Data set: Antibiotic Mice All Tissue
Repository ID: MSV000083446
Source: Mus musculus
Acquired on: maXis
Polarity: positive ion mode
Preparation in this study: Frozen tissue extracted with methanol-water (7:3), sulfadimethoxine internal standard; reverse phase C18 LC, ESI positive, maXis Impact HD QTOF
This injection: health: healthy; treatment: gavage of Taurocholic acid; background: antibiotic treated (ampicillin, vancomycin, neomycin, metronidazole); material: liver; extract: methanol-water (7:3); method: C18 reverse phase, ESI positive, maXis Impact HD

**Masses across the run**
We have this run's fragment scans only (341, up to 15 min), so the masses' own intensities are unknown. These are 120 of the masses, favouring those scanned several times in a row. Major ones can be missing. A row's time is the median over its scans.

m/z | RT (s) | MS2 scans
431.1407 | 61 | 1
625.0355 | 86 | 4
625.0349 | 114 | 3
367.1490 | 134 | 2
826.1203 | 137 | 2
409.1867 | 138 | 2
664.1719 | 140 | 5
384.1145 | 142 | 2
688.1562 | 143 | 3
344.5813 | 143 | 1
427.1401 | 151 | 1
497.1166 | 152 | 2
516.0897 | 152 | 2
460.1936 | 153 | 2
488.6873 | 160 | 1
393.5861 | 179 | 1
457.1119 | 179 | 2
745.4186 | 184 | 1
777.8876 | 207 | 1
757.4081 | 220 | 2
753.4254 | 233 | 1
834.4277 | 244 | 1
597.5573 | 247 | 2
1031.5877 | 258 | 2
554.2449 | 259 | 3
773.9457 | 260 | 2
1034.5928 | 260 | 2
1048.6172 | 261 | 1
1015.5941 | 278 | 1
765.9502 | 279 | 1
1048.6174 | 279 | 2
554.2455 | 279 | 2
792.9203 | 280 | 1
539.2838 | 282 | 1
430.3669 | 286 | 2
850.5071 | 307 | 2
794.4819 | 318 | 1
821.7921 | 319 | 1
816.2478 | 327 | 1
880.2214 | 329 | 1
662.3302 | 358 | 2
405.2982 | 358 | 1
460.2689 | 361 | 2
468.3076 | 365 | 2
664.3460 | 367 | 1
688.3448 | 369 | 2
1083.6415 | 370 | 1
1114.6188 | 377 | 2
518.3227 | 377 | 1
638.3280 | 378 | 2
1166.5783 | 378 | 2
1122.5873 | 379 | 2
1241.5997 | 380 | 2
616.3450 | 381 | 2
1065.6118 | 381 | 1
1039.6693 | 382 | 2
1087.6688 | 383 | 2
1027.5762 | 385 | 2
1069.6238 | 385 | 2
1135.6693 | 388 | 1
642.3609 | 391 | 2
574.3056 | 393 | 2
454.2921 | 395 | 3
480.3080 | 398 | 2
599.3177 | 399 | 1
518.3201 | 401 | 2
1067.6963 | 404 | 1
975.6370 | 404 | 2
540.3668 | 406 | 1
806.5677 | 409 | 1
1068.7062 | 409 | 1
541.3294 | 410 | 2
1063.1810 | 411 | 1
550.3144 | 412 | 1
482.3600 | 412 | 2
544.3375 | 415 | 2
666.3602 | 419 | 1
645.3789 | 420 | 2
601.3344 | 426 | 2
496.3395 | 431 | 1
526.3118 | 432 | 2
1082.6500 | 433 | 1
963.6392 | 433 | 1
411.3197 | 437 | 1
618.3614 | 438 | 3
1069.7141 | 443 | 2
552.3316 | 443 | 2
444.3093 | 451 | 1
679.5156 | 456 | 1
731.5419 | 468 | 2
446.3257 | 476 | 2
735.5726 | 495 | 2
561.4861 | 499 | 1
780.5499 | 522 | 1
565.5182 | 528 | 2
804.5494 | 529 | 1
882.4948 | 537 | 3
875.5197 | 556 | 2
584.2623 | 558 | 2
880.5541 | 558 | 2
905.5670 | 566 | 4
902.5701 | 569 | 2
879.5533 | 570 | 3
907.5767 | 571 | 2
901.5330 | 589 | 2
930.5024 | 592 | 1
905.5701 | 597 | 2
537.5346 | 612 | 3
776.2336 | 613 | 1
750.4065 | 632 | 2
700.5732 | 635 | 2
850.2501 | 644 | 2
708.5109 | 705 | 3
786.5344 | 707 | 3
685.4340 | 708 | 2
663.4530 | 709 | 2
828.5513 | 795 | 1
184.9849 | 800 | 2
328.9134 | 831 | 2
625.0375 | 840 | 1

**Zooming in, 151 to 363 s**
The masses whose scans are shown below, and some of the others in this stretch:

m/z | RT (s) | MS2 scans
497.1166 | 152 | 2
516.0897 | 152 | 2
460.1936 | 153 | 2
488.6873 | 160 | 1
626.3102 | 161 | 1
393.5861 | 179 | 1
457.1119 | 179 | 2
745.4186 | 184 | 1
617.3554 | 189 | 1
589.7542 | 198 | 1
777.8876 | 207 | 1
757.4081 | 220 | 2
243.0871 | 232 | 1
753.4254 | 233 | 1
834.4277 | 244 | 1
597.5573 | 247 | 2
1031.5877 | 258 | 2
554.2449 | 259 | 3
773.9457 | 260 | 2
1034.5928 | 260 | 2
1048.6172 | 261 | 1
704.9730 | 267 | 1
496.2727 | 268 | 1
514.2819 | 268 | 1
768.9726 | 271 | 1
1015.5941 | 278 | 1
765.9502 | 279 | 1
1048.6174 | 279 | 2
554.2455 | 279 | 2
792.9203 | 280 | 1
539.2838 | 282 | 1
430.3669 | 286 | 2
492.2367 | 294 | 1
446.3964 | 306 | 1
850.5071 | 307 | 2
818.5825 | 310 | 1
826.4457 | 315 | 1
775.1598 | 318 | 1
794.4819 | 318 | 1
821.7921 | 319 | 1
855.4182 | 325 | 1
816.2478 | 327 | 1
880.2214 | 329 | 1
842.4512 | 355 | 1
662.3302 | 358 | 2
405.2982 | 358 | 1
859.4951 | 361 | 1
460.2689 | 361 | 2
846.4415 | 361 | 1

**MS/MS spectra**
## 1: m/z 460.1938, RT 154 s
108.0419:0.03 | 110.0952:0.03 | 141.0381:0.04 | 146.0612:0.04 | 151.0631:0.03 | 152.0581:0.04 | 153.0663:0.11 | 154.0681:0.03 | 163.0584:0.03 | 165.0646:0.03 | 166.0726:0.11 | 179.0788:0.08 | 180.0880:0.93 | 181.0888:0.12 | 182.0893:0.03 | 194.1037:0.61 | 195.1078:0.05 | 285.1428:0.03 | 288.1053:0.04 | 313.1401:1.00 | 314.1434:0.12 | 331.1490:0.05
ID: [M+H]+ of C20H25N7O6: 5-methyltetrahydrofolic acid, CN1c2c(nc(N)[nH]c2=O)NCC1CNc1ccc(C(=O)NC(CCC(=O)O)C(=O)O)cc1. Class: Pteridines and derivatives.
Fragment ions: 153.0663 = C7H9N2O2+; 166.0726 = C6H8N5O+; 180.0880 = C7H10N5O+ (*C1CNc2nc(N)[nH]c(=O)c2N1C); 194.1037 = C8H12N5O+ (*CC1CNc2nc(N)[nH]c(=O)c2N1C); 313.1401 = C15H17N6O2+ (*C(=O)c1ccc(NCC2CNc3nc(N)[nH]c(=O)c3N2C)cc1); 331.1490 = C15H19N6O3+
Possible structures for C20H25N7O6 [M+H]+ (probability): 5-methyltetrahydrofolic acid, CN1c2c(nc(N)[nH]c2=O)NCC1CNc1ccc(C(=O)NC(CCC(=O)O)C(=O)O)cc1, p=93%; other, p=7%

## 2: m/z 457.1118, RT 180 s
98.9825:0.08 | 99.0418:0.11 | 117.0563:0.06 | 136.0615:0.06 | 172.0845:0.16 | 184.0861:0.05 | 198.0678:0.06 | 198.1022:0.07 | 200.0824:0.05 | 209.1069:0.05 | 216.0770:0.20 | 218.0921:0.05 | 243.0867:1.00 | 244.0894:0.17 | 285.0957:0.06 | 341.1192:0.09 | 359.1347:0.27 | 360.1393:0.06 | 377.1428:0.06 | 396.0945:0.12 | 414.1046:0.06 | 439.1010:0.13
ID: Tentative: flavin mononucleotide (C17H21N4O9P, [M+H]+), O=P(O)(O)OCC(O)C(O)C(O)Cn1c2nc(=O)nc(O)c-2nc2cc(C)c(C)cc21, or a close isomer. (Nucleosides, nucleotides, and analogues > Flavin nucleotides).
Fragment ions: 172.0845 = C3H15N3O3P+; 209.1069 = C14H13N2+; 218.0921 = C11H12N3O2+; 359.1347 = C17H19N4O5+; 377.1428 = C17H21N4O6+; 396.0945 = C16H19N3O7P+; 414.1046 = C16H21N3O8P+; 439.1010 = C17H20N4O8P+

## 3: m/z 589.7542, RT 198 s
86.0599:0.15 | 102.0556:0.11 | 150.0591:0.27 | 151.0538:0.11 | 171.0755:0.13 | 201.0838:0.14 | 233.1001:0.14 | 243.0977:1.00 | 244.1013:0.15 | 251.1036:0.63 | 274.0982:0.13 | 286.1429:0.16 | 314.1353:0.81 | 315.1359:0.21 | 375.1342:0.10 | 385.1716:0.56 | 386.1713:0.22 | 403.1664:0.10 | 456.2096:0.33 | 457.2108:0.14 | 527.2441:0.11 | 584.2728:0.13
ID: By mass alone: 171.0755 C7H11N2O3+, 86.0599 C4H8NO+.

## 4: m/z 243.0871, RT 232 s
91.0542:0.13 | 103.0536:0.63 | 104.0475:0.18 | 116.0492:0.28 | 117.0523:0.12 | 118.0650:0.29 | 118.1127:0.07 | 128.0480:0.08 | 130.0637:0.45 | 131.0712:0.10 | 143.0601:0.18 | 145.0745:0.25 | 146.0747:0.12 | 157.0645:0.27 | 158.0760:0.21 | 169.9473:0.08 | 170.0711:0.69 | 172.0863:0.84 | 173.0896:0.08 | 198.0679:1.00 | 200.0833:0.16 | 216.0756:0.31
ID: [M+H]+ of C12H10N4O2, probably lumichrome, Cc1cc2nc3[nH]c(=O)[nH]c(=O)c3nc2cc1C. Class: Pteridines and derivatives.
Fragment ions: 91.0542 = C7H7+; 103.0536 = C8H7+; 116.0492 = C8H6N+; 118.0650 = C8H8N+; 143.0601 = C9H7N2+; 170.0711 = C10H8N3+; 172.0863 = C10H10N3+; 216.0756 = C11H10N3O2+
Possible structures for C12H10N4O2 [M+H]+ (probability): lumichrome, Cc1cc2nc3[nH]c(=O)[nH]c(=O)c3nc2cc1C, p=89%; other, p=11%

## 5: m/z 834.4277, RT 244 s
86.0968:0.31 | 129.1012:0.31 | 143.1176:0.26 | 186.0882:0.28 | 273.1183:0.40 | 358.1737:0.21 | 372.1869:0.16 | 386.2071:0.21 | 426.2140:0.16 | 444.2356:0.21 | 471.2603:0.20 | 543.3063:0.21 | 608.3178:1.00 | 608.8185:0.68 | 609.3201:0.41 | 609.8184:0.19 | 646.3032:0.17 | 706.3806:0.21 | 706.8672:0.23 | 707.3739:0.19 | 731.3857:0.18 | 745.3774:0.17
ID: By mass alone: 143.1176 C7H15N2O+, 86.0968 C5H12N+.

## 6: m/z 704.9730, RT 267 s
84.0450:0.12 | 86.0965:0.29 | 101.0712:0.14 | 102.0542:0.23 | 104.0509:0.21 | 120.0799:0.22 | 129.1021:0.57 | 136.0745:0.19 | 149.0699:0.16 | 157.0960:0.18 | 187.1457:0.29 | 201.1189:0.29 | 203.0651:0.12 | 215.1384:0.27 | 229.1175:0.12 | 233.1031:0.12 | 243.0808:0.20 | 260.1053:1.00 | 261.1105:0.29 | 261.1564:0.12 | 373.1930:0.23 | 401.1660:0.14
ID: Best formula C18H21BrF2N4O16 as [M+K]+; not identified further.
Fragment ions: 84.0450 = C4H6NO+; 86.0965 = C5H12N+; 101.0712 = C4H9N2O+; 102.0542 = C4H8NO2+; 104.0509 = C4H7FNO+; 120.0799 = C8H10N+; 129.1021 = C6H13N2O+; 136.0745 = C8H10NO+; 149.0699 = C8H9N2O+; 157.0960 = C7H13N2O2+; 201.1189 = C10H15F2N2+; 215.1384 = C10H19N2O3+; 229.1175 = C10H17N2O4+

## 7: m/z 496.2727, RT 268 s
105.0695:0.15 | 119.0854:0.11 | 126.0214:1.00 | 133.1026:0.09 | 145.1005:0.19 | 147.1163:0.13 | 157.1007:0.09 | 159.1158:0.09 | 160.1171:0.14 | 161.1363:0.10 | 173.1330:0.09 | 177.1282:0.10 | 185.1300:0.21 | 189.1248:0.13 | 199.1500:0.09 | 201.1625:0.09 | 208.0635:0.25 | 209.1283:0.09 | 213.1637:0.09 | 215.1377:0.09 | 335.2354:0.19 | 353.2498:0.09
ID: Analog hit: (((3a,4b,7a)-3,4,7-trihydroxy-24-oxocholan-24-yl)amino)ethanesulfonic acid | CC(CCC(=O)NCCS(=O)(=O)O)C1CCC2C3C(O)CC4C(O)C(O)CCC4(C)C3CCC12C | [M+H-2H2O]+ | delta +15.9949 | +O. (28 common, 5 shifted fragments) That gives C26H42NO6S+. Treat the relationship as a lead only.
Fragment ions: 105.0695 = C8H9+; 119.0854 = C9H11+; 126.0214 = C2H8NO3S+; 145.1005 = C11H13+; 147.1163 = C11H15+; 157.1007 = C12H13+; 159.1158 = C12H15+; 161.1363 = C9H21S+; 199.1500 = C12H23S+; 201.1625 = C15H21+; 208.0635 = C7H14NO4S+; 213.1637 = C16H21+; 335.2354 = C24H31O+; 353.2498 = C21H37O2S+

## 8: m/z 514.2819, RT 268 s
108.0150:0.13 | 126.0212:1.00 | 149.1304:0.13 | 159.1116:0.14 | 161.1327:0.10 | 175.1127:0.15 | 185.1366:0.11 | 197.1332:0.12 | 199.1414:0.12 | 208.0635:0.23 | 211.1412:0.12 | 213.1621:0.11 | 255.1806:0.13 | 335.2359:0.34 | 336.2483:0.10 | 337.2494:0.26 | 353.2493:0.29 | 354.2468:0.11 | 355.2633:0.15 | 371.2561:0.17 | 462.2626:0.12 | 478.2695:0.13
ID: The ion is C26H44NO7S+. Class: Steroids and steroid derivatives.
Fragment ions: 126.0212 = C2H8NO3S+; 161.1327 = C12H17+; 208.0635 = C7H14NO4S+; 335.2359 = C24H31O+; 353.2493 = C21H37O2S+; 355.2633 = C24H35O2+; 371.2561 = C24H35O3+

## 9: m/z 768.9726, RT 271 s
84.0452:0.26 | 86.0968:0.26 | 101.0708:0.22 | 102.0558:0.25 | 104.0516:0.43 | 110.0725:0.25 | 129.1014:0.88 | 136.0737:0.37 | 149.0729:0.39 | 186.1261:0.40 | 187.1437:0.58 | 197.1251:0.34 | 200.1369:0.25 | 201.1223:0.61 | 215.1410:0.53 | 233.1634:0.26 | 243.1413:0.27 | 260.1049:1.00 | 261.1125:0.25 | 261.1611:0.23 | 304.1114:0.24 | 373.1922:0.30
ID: By mass alone: 101.0708 C4H9N2O+, 86.0968 C5H12N+.

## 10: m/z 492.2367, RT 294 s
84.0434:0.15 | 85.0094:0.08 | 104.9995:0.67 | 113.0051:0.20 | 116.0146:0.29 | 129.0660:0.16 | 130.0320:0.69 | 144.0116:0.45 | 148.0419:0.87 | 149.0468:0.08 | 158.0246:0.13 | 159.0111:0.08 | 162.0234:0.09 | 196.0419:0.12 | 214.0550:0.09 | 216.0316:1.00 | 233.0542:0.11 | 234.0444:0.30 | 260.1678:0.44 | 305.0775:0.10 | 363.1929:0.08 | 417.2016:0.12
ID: Likely formula C21H37N3O8S ([M+H]+, ion C21H38N3O8S+). Class: Carboxylic acids and derivatives.
Fragment ions: 84.0434 = C4H6NO+; 85.0094 = C4H5S+; 104.9995 = C3H5O2S+; 113.0051 = C5H5OS+; 129.0660 = C5H9N2O2+; 130.0320 = C5H8NOS+; 144.0116 = C5H6NO2S+; 148.0419 = C5H10NO2S+; 159.0111 = C6H7O3S+; 196.0419 = C9H10NO2S+; 214.0550 = C5H12NO8+; 216.0316 = C8H10NO4S+; 233.0542 = C11H9N2O4+; 234.0444 = C11H10N2O2S+•; 260.1678 = C13H26NO2S+; 363.1929 = C16H31N2O5S+
Possible structures for C21H37N3O8S [M+H]+ (probability): CCCCCCCCOC(=O)CCSCC(NC(=O)CCC(N)C(=O)O)C(=O)NCC(=O)O (in silico), p=11%; CCCCC(CC)COC(=O)CCSCC(NC(=O)CCC(N)C(=O)O)C(=O)NCC(=O)O (in silico), p=6%; other, p=83%

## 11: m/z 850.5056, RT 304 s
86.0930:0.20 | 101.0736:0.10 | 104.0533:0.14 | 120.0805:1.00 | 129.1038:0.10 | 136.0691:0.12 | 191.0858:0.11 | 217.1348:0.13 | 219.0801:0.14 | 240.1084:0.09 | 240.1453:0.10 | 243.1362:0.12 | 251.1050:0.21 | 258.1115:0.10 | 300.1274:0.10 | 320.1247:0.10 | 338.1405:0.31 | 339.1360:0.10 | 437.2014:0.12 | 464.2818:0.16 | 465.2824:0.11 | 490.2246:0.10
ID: By mass alone: 120.0805 C8H10N+.

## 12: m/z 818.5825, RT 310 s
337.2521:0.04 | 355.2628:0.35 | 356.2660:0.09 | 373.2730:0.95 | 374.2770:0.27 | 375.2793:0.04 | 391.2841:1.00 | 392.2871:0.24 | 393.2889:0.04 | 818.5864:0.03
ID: Ion formula probably C48H81O10+. What was isolated is the M+1 isotope of that ion.

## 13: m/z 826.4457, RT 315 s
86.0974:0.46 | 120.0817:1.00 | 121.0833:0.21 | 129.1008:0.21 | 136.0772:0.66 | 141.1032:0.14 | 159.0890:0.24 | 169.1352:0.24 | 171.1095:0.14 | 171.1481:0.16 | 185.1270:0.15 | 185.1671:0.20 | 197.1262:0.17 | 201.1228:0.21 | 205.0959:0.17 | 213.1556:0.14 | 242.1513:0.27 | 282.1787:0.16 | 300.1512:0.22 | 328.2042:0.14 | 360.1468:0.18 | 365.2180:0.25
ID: Unknown.

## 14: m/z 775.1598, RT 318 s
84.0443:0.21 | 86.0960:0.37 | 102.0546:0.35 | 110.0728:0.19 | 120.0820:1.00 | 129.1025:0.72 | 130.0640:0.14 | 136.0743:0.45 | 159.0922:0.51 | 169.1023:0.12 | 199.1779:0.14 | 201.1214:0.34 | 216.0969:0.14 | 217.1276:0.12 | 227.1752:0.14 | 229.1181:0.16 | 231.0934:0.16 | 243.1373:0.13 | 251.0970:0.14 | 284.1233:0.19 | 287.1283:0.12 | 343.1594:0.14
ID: By mass alone: 130.0640 C9H8N+, 129.1025 C6H13N2O+, 102.0546 C4H8NO2+, 86.0960 C5H12N+, 84.0443 C4H6NO+.

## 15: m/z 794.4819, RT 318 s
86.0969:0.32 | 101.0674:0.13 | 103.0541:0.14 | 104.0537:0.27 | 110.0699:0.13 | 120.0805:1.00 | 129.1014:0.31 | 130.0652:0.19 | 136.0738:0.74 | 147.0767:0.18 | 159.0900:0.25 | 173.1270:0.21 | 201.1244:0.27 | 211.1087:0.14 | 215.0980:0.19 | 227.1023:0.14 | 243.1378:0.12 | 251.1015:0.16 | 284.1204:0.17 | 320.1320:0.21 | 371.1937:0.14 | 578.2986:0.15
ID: By mass alone: 130.0652 C9H8N+, 120.0805 C8H10N+, 103.0541 C8H7+, 86.0969 C5H12N+.

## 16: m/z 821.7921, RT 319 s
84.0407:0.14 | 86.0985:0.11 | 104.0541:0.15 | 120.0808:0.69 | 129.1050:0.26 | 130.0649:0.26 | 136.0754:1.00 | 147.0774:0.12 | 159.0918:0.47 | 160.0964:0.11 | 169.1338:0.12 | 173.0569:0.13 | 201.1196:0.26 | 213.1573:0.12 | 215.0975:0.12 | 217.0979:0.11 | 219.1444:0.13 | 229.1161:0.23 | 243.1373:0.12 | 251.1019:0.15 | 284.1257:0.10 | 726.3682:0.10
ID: By mass alone: 169.1338 C9H17N2O+, 159.0918 C10H11N2+, 136.0754 C8H10NO+, 130.0649 C9H8N+, 120.0808 C8H10N+.

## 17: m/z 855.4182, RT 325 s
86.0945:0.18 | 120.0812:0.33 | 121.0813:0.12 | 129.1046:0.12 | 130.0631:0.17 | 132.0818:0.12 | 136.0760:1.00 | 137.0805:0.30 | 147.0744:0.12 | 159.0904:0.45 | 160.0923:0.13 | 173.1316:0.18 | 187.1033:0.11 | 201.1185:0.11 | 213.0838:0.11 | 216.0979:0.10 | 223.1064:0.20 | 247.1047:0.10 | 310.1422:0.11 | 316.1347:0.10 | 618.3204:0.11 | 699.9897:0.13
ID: By mass alone: 173.1316 C13H17+, 159.0904 C10H11N2+, 136.0760 C8H10NO+, 120.0812 C8H10N+.

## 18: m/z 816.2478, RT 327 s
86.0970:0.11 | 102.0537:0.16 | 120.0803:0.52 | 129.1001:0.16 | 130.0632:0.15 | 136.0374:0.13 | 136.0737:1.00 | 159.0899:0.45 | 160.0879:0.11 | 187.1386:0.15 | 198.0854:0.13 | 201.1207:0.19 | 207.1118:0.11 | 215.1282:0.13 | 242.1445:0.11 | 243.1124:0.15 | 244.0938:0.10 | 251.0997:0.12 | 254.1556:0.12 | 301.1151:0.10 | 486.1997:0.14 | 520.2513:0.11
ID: By mass alone: 120.0803 C8H10N+, 86.0970 C5H12N+.

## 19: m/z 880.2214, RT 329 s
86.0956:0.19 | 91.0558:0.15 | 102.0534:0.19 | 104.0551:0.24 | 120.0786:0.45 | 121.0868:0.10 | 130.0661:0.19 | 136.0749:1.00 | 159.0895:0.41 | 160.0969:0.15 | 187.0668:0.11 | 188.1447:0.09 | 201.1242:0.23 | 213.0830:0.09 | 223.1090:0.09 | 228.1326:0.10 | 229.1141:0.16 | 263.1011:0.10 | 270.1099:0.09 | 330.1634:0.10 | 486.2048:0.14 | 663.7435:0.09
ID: By mass alone: 160.0969 C7H14NO3+, 86.0956 C5H12N+.

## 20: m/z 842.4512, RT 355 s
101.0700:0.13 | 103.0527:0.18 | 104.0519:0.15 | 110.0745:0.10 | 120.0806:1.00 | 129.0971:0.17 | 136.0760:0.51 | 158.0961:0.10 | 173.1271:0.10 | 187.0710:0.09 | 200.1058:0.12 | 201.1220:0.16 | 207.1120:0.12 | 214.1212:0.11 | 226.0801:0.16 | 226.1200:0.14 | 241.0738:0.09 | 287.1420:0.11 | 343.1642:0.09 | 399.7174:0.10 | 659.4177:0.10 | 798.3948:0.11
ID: By mass alone: 158.0961 C11H12N+, 136.0760 C8H10NO+, 120.0806 C8H10N+, 101.0700 C4H9N2O+.

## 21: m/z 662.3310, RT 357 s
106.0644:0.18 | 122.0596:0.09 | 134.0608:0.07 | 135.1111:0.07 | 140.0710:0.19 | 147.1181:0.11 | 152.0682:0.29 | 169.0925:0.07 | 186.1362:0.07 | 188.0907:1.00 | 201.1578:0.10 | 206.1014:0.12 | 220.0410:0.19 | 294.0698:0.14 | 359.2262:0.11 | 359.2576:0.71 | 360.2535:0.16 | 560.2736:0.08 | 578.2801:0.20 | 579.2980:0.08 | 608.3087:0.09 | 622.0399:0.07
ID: Ion formula probably C31H53NO12P+.
Fragment ions: 106.0644 = C7H8N+; 122.0596 = C7H8NO+; 140.0710 = C7H10NO2+; 188.0907 = C8H14NO4+; 206.1014 = C8H16NO5+; 359.2576 = C23H35O3+; 360.2535 = C22H34NO3+; 560.2736 = C30H43NO7P+
Possible structures for C31H52NO12P [M+H]+ (probability): CCC=CCC=CCC=CCC=CCC=CCCCC(=O)OCC(O)COP(=O)(O)OCCNCC1(O)OCC(O)C(O)C1O (in silico), p=11%; CCC=CCC=CCC=CCC=CCC=CCCCC(=O)OC(CO)COP(=O)(O)OCCNCC1(O)OCC(O)C(O)C1O (in silico), p=5%; other, p=84%

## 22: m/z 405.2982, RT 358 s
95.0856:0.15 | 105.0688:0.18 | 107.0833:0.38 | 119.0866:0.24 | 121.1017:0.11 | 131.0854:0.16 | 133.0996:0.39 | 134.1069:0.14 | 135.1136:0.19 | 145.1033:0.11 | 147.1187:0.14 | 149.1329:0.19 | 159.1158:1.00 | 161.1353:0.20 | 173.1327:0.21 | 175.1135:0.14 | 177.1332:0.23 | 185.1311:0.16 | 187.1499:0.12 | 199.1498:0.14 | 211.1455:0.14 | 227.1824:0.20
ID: The ion is C25H41O4+.

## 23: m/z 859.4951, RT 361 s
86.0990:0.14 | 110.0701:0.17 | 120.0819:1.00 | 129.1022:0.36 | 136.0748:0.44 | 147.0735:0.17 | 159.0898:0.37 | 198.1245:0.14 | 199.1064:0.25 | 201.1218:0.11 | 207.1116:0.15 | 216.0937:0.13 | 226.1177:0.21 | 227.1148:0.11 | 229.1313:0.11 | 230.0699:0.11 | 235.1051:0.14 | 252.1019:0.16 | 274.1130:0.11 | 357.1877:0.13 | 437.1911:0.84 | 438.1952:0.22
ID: By mass alone: 129.1022 C6H13N2O+.

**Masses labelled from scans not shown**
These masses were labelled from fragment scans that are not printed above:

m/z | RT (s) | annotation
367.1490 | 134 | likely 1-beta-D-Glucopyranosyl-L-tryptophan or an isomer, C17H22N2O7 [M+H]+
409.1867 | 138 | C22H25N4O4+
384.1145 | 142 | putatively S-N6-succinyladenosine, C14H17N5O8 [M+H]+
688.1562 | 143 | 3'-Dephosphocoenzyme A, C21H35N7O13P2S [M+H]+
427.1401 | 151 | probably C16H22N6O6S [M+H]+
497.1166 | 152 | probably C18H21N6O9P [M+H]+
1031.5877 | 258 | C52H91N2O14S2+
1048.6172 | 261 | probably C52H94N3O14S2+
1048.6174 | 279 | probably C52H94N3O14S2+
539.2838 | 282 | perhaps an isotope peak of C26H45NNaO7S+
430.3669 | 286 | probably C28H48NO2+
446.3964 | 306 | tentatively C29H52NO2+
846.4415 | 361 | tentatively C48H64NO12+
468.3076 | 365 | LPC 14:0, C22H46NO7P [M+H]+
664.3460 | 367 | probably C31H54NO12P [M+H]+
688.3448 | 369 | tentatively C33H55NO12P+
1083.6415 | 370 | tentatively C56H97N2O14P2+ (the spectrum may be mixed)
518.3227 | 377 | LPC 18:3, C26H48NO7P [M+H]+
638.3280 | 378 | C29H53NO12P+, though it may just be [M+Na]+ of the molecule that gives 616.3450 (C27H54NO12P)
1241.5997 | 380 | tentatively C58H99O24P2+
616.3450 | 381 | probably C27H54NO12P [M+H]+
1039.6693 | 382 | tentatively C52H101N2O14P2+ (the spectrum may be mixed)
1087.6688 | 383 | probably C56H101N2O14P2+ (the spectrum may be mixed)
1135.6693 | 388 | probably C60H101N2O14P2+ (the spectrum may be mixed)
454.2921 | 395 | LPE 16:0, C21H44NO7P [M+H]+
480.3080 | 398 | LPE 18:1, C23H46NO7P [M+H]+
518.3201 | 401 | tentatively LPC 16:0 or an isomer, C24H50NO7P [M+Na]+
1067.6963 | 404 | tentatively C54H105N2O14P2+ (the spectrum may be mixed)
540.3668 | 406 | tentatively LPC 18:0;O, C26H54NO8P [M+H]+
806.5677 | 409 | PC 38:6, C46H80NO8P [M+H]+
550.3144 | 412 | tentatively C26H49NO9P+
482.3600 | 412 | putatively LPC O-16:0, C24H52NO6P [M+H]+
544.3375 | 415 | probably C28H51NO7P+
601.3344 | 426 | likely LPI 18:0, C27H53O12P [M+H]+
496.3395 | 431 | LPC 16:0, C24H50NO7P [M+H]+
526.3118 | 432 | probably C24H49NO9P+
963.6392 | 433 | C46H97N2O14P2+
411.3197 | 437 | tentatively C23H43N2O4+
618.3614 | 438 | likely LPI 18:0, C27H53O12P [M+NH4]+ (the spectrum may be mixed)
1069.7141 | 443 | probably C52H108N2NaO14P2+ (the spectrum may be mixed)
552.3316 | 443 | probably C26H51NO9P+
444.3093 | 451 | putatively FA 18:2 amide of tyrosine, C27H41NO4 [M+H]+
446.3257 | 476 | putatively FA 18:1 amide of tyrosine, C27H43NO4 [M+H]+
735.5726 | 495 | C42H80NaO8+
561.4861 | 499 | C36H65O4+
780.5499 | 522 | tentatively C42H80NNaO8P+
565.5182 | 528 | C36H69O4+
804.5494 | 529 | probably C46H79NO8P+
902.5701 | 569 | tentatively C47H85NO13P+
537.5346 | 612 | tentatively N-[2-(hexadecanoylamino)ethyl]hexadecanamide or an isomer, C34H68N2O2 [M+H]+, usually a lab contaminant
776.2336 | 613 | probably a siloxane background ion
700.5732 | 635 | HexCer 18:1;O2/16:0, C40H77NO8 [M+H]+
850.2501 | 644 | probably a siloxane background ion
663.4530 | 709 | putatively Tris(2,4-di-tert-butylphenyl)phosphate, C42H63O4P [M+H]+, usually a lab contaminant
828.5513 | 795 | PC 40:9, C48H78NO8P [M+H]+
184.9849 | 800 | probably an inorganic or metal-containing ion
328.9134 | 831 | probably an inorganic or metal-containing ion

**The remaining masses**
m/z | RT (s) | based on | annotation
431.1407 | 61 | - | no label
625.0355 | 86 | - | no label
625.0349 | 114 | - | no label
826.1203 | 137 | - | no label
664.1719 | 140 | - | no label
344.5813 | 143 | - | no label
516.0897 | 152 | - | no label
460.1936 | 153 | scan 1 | 5-methyltetrahydrofolic acid, C20H25N7O6 [M+H]+
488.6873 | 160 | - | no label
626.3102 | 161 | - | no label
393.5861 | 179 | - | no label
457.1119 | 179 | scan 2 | tentatively flavin mononucleotide or an isomer, C17H21N4O9P [M+H]+
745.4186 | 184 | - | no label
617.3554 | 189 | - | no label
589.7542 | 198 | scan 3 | no label
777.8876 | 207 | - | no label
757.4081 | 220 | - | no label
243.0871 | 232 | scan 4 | likely lumichrome, C12H10N4O2 [M+H]+
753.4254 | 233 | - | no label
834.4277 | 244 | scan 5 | no label
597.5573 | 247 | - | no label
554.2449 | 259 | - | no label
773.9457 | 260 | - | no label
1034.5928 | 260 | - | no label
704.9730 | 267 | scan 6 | probably C18H21BrF2N4O16 [M+K]+
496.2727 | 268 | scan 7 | C26H42NO6S+
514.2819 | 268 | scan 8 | C26H44NO7S+
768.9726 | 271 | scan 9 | no label
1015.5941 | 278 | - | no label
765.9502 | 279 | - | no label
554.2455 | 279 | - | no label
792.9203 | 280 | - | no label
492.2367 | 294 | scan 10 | probably C21H37N3O8S [M+H]+
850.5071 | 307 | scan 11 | no label
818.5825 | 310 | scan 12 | perhaps an isotope peak of C48H81O10+
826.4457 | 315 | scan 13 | no label
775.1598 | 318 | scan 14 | no label
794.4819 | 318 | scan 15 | no label
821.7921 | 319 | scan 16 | no label
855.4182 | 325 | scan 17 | no label
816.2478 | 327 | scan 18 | no label
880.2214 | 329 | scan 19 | no label
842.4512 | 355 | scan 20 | no label
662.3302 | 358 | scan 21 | tentatively C31H53NO12P+
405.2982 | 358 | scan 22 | probably C25H41O4+
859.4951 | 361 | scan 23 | no label
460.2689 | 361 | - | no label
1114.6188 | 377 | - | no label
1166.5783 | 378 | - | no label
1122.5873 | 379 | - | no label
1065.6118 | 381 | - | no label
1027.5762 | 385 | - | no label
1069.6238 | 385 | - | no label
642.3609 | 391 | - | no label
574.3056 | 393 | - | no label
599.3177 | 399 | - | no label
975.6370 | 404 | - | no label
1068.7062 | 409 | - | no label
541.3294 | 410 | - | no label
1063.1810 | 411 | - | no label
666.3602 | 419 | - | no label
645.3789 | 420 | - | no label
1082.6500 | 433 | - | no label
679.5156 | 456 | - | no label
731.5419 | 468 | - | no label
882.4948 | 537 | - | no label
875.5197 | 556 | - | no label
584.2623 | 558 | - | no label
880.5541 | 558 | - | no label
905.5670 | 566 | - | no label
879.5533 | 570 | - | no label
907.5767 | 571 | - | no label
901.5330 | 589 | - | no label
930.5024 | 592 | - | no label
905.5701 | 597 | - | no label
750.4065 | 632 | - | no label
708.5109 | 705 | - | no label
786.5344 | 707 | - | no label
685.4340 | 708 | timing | probably [M+Na]+ of the molecule that gives 663.4530 (putatively Tris(2,4-di-tert-butylphenyl)phosphate), usually a lab contaminant
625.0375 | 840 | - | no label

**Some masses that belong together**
- At 709 s, 2 masses probably come from one molecule, putatively Tris(2,4-di-tert-butylphenyl)phosphate (C42H63O4P), usually a lab contaminant: 663.4530 [M+H]+ and 685.4340 [M+Na]+.